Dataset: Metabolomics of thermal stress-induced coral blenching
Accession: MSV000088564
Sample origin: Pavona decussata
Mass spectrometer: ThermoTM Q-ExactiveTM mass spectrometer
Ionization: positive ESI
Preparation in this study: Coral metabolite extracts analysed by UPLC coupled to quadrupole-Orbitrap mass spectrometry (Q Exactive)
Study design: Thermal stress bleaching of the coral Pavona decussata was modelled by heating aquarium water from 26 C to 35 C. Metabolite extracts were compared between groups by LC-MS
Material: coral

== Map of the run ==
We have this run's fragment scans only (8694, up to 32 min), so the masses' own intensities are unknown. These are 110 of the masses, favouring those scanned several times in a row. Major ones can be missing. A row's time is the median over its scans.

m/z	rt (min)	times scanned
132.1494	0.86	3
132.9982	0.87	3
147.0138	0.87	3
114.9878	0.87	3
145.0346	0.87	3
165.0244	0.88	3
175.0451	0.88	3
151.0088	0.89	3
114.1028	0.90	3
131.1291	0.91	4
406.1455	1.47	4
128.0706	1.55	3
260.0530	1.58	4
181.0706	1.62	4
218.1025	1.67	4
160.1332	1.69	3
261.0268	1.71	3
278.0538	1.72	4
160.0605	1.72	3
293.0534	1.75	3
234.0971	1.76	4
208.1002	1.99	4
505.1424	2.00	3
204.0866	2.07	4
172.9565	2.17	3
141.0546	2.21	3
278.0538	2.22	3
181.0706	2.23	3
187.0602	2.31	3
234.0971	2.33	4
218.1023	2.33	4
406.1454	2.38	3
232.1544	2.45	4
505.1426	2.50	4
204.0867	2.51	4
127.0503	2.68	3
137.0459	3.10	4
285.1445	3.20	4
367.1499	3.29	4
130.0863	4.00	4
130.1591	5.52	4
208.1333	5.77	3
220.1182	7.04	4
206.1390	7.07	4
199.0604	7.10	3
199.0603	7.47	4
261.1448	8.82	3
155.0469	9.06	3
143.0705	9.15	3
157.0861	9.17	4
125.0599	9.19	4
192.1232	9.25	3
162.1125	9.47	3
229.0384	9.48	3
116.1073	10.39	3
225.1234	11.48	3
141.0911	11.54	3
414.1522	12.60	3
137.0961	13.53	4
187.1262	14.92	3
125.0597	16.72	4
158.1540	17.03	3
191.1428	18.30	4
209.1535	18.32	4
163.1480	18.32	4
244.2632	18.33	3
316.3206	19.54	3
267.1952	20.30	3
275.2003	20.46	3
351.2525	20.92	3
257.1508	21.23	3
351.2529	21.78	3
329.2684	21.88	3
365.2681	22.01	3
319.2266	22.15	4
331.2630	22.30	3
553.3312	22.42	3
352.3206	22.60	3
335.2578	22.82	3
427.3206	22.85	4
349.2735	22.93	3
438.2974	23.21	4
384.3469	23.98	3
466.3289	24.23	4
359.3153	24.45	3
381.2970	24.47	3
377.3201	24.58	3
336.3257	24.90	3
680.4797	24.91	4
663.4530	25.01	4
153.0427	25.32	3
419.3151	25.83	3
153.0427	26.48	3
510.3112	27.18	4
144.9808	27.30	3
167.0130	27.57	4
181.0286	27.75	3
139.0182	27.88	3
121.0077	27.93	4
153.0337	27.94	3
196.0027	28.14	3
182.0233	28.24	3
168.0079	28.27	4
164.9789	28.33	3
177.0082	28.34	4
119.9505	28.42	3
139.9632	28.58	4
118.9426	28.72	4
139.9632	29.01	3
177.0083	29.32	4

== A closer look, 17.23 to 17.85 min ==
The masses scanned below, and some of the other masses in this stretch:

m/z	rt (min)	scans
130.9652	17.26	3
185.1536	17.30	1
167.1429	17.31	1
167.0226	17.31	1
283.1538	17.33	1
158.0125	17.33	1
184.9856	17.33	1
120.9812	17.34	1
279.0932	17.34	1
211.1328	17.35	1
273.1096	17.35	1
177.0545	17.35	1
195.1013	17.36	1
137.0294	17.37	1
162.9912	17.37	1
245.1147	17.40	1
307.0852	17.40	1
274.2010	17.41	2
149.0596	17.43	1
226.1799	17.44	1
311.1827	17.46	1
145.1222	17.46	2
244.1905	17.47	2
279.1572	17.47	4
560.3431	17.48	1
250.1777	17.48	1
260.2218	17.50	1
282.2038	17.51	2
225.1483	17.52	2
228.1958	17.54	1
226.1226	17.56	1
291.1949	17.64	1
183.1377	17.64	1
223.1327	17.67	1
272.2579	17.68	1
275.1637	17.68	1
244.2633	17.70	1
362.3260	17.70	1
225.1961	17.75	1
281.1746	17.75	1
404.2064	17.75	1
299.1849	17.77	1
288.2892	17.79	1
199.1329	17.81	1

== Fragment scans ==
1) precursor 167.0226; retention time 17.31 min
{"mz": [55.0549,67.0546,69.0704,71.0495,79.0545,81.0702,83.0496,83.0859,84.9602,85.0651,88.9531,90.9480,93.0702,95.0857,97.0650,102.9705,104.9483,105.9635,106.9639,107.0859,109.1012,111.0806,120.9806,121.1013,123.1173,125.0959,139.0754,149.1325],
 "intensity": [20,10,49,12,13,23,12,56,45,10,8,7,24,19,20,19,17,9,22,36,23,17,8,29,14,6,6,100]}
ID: Reads as inorganic or metal-containing ion. This scan alone may not settle the call. Confidence 0.78.

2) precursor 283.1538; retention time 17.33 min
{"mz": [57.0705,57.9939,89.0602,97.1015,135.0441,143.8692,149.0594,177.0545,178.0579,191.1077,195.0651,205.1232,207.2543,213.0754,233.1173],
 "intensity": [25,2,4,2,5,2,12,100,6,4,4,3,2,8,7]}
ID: Tentative composition C15H23O5+. Much of the strong signal is not assigned to this ion.

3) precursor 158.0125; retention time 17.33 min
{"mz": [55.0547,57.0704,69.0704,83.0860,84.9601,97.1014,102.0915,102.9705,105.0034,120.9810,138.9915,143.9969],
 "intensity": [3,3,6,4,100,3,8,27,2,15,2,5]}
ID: Probably not a sample metabolite as such: calcium adduct ion, CaC4H8NO3+. Confidence 0.67.

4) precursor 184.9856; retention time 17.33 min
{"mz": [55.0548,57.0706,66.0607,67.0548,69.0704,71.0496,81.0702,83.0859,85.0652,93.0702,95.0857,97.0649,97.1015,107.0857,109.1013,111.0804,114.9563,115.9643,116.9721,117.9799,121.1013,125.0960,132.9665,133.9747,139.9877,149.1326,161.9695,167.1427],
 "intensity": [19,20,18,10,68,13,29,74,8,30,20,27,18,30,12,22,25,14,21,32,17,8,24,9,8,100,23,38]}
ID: Reads as inorganic or metal-containing ion. This scan alone may not settle the call. Confidence 0.78.

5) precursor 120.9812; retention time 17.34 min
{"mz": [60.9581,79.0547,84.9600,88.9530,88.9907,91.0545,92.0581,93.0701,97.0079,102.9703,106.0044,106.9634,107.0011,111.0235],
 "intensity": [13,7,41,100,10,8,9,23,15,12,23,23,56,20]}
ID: Neutral losses: H2O to 102.9703, 2 H2O to 84.9600. No formula scored well. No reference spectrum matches.

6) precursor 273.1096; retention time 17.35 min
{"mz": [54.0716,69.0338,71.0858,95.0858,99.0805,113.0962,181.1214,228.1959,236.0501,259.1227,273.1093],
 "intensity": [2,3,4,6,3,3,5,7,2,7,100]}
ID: Tentative composition C14H18NaO4+. This ion alone may not settle the call.

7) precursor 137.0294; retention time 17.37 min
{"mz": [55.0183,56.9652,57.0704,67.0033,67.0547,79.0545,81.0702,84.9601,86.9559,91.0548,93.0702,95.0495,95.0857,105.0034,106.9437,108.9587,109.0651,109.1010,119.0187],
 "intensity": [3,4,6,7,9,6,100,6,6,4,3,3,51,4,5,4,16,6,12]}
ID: Neutral losses: H2O to 119.0187. No formula scored well. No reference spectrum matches.

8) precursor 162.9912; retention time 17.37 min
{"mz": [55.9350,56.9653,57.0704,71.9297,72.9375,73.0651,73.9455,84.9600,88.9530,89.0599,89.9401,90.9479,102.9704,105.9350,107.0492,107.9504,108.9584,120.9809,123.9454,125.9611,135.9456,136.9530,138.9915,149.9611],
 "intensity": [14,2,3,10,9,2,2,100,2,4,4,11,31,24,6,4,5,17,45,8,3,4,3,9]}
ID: Reads as inorganic or metal-containing ion. Confidence 0.80.

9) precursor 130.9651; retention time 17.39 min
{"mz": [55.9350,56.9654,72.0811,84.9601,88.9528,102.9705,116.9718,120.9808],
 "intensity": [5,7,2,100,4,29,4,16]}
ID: Reads as inorganic or metal-containing ion. Confidence 0.80.

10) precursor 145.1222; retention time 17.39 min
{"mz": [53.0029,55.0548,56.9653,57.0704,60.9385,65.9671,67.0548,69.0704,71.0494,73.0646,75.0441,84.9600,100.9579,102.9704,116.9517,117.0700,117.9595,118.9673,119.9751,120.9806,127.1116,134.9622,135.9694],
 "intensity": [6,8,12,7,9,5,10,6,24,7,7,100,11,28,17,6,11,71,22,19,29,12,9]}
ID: Likely formula C8H16O2 ([M+H]+, ion C8H17O2+). Much of the strong signal is not assigned to this ion.

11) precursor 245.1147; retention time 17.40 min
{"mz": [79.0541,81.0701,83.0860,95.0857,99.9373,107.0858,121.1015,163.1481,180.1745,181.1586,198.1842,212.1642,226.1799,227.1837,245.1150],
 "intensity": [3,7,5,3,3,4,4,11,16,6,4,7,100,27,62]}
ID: By mass alone: 83.0860 C6H11+, 81.0701 C6H9+. No formula scored well. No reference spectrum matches.

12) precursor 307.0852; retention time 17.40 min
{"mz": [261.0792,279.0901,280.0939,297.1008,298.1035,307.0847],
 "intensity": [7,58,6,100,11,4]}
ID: Reads as metal adduct ion. Confidence 0.66.

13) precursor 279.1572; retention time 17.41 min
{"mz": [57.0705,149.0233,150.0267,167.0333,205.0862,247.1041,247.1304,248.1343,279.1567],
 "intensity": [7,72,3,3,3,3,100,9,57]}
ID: Tentative composition C14H24NaO4+. Confidence 0.66.
Peaks: m/z 57.0705 C4H9+ | m/z 247.1304 C13H20NaO3+ (loss of CH4O) | m/z 279.1567 C14H24NaO4+ precursor

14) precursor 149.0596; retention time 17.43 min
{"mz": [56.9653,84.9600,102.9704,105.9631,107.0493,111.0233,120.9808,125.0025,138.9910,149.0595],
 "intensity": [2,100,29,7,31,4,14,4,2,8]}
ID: Ion formula C9H9O2+; adduct and structure open. Much of the strong signal is not assigned to this ion.

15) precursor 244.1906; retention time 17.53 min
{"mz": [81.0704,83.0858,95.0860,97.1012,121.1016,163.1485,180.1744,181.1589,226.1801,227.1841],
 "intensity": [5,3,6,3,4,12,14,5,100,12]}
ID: Likely formula C13H25NO3 ([M+H]+, ion C13H26NO3+). Confidence 0.95.
Peaks: m/z 81.0704 C6H9+ (loss of C7H17NO3) | m/z 95.0860 C7H11+ (loss of C6H15NO3) | m/z 121.1016 C9H13+ | m/z 163.1485 C12H19+ | m/z 180.1744 C12H22N+ (loss of CH2O2 + H2O) | m/z 181.1589 C12H21O+ (loss of CH5NO2) | m/z 226.1801 C13H24NO2+ (loss of H2O)
Ranked candidates for C13H25NO3 [M+H]+: 13-amino-13-oxotridecanoic acid, NC(=O)CCCCCCCCCCCC(=O)O (in silico) 0.21 | other 0.79

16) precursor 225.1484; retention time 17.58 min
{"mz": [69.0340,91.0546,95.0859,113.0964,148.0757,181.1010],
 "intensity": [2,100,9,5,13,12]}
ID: Likely formula C13H20O3 ([M+H]+, ion C13H21O3+). Confidence 0.95.
Peaks: m/z 91.0546 C7H7+ (loss of C6H14O3) | m/z 95.0859 C7H11+ (loss of C6H10O3) | m/z 113.0964 C7H13O+ (loss of C6H8O2)

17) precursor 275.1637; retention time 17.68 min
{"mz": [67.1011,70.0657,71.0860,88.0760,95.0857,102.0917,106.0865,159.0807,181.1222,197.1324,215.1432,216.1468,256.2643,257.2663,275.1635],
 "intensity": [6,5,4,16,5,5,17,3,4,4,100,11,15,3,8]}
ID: Likely formula C17H22O3 ([M+H]+, ion C17H23O3+). Confidence 0.91.
Peaks: m/z 95.0857 C7H11+ (loss of C10H12O3) | m/z 181.1222 C11H17O2+ (loss of C6H6O) | m/z 215.1432 C15H19O+ (loss of C2H4O2) | m/z 275.1635 C17H23O3+ precursor

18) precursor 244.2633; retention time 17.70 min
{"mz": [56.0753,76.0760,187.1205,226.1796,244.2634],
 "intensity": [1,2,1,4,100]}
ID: Tentative composition C15H34NO+.

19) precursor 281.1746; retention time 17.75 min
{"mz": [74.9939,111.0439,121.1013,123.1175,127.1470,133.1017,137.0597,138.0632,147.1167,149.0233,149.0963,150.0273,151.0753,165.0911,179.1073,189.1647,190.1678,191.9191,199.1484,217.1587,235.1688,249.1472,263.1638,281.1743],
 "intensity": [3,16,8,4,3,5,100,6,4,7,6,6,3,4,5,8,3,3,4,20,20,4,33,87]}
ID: Ion formula C16H25O4+; adduct and structure open. Confidence 0.99.
Peaks: m/z 111.0439 C6H7O2+ (loss of C10H18O2) | m/z 121.1013 C9H13+ (loss of C7H12O4) | m/z 123.1175 C9H15+ (loss of C7H10O4) | m/z 133.1017 C10H13+ (loss of C6H12O4) | m/z 137.0597 C8H9O2+ (loss of C8H16O2) | m/z 147.1167 C11H15+ (loss of C5H10O4) | m/z 149.0233 C8H5O3+ | m/z 149.0963 C10H13O+ (loss of C6H12O3) | m/z 165.0911 C10H13O2+ (loss of C6H12O2) | m/z 179.1073 C11H15O2+ (loss of C5H10O2) | m/z 189.1647 C14H21+ (loss of C2H4O4) | m/z 217.1587 C15H21O+ (loss of CH2O2 + H2O) | m/z 235.1688 C15H23O2+ (loss of CH2O2) | m/z 263.1638 C16H23O3+ (loss of H2O) | m/z 281.1743 C16H25O4+ precursor

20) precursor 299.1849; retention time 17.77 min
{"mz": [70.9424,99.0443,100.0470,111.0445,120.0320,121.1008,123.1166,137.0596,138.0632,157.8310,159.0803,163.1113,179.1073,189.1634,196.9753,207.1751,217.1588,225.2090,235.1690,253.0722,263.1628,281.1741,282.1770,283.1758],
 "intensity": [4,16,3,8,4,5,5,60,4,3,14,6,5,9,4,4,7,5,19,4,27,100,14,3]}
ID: Likely formula C16H26O5 ([M+H]+, ion C16H27O5+).

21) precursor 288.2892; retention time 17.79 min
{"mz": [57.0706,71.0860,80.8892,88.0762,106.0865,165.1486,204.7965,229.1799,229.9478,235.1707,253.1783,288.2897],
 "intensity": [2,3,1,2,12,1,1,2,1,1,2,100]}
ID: Ion formula C17H38NO2+; adduct and structure open. Confidence 0.99.
Peaks: m/z 57.0706 C4H9+ | m/z 71.0860 C5H11+ | m/z 288.2897 C17H38NO2+ precursor

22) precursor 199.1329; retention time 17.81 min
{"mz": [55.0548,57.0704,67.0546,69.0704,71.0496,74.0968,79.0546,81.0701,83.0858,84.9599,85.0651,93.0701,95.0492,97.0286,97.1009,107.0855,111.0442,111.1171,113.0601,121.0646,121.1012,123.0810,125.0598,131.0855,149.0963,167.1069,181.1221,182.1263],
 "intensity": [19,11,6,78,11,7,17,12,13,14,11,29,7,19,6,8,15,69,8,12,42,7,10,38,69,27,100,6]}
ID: Ion formula C11H19O3+; adduct and structure open. Confidence 1.00.
Peaks: m/z 55.0548 C4H7+ (loss of C7H12O3) | m/z 57.0704 C4H9+ (loss of C7H10O3) | m/z 67.0546 C5H7+ (loss of C6H12O3) | m/z 69.0704 C5H9+ (loss of C6H10O3) | m/z 71.0496 C4H7O+ (loss of C7H12O2) | m/z 79.0546 C6H7+ (loss of C5H12O3) | m/z 81.0701 C6H9+ (loss of C5H10O3) | m/z 83.0858 C6H11+ (loss of C5H8O3) | m/z 85.0651 C5H9O+ (loss of C6H10O2) | m/z 93.0701 C7H9+ (loss of C4H10O3) | m/z 95.0492 C6H7O+ (loss of C5H12O2) | m/z 97.0286 C5H5O2+ (loss of C6H14O) | m/z 97.1009 C7H13+ (loss of C4H6O3) | m/z 107.0855 C8H11+ (loss of C3H8O3) | m/z 111.0442 C6H7O2+ (loss of C5H12O) | m/z 111.1171 C8H15+ (loss of C3H4O3) | m/z 113.0601 C6H9O2+ (loss of C5H10O) | m/z 121.0646 C8H9O+ | m/z 121.1012 C9H13+ (loss of C2H6O3) | m/z 123.0810 C8H11O+ (loss of C3H8O2) | m/z 125.0598 C7H9O2+ (loss of C4H10O) | m/z 131.0855 C10H11+ | m/z 149.0963 C10H13O+ | m/z 167.1069 C10H15O2+ (loss of CH4O) | m/z 181.1221 C11H17O2+ (loss of H2O)

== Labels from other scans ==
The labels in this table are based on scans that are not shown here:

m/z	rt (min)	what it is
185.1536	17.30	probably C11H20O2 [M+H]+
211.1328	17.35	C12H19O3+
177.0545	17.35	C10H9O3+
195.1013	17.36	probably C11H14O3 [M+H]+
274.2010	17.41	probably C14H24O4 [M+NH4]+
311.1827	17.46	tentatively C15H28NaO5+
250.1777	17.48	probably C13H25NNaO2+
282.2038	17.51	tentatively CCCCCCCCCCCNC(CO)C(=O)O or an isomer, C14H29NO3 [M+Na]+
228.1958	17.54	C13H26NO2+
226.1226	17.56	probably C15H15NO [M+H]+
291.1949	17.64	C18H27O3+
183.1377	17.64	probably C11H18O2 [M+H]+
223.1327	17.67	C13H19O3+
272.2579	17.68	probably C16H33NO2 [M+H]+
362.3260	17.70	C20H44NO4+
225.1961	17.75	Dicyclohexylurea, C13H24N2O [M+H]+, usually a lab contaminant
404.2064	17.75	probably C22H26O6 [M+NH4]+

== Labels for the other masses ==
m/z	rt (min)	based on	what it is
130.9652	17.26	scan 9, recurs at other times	probably an inorganic or metal-containing ion (perhaps background, or a peak's tail)
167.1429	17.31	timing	probably [M+H-H2O]+ of the molecule that gives 185.1536 (C11H20O2)
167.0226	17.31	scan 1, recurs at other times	probably an inorganic or metal-containing ion (perhaps background, or a peak's tail)
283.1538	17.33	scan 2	tentatively C15H23O5+ (the spectrum may be mixed)
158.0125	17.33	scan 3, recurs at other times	probably a calcium adduct ion (perhaps background, or a peak's tail)
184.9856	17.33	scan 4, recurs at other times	probably an inorganic or metal-containing ion (perhaps background, or a peak's tail)
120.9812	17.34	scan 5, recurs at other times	unknown (perhaps background, or a peak's tail)
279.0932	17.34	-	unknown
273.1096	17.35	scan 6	tentatively C14H18NaO4+
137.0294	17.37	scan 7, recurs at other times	unknown (perhaps background, or a peak's tail)
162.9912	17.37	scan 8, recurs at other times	probably an inorganic or metal-containing ion (perhaps background, or a peak's tail)
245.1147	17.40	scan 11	unknown
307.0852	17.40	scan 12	probably a metal adduct ion
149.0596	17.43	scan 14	probably C9H9O2+ (the spectrum may be mixed)
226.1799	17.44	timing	probably [M+H-H2O]+ of the molecule that gives 244.1905 (C13H25NO3)
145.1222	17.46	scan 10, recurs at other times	probably C8H16O2 [M+H]+ (the spectrum may be mixed) (perhaps background, or a peak's tail)
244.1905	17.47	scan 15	probably C13H25NO3 [M+H]+
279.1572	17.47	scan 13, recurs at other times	tentatively C14H24NaO4+ (perhaps background, or a peak's tail)
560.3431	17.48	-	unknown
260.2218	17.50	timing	probably [M+H]+ of the molecule that gives 282.2038 (tentatively CCCCCCCCCCCNC(CO)C(=O)O or an isomer)
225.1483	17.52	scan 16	probably C13H20O3 [M+H]+
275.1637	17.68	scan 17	probably C17H22O3 [M+H]+
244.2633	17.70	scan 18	tentatively C15H34NO+
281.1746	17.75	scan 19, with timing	probably [M+H-H2O]+ of the molecule that gives 299.1849 (C16H26O5)
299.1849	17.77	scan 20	probably C16H26O5 [M+H]+
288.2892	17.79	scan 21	C17H38NO2+
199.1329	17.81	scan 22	C11H19O3+

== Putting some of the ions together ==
- At 17.30 min, 2 masses probably come from one molecule, C11H20O2: 185.1536 [M+H]+ and 167.1429 [M+H-H2O]+.
- At 17.47 min, 2 masses probably come from one molecule, C13H25NO3: 244.1905 [M+H]+ and 226.1799 [M+H-H2O]+.
- At 17.51 min, 2 masses probably come from one molecule, tentatively CCCCCCCCCCCNC(CO)C(=O)O or an isomer (C14H29NO3): 282.2038 [M+Na]+ and 260.2218 [M+H]+.
- At 17.77 min, 2 masses probably come from one molecule, C16H26O5: 299.1849 [M+H]+ and 281.1746 [M+H-H2O]+.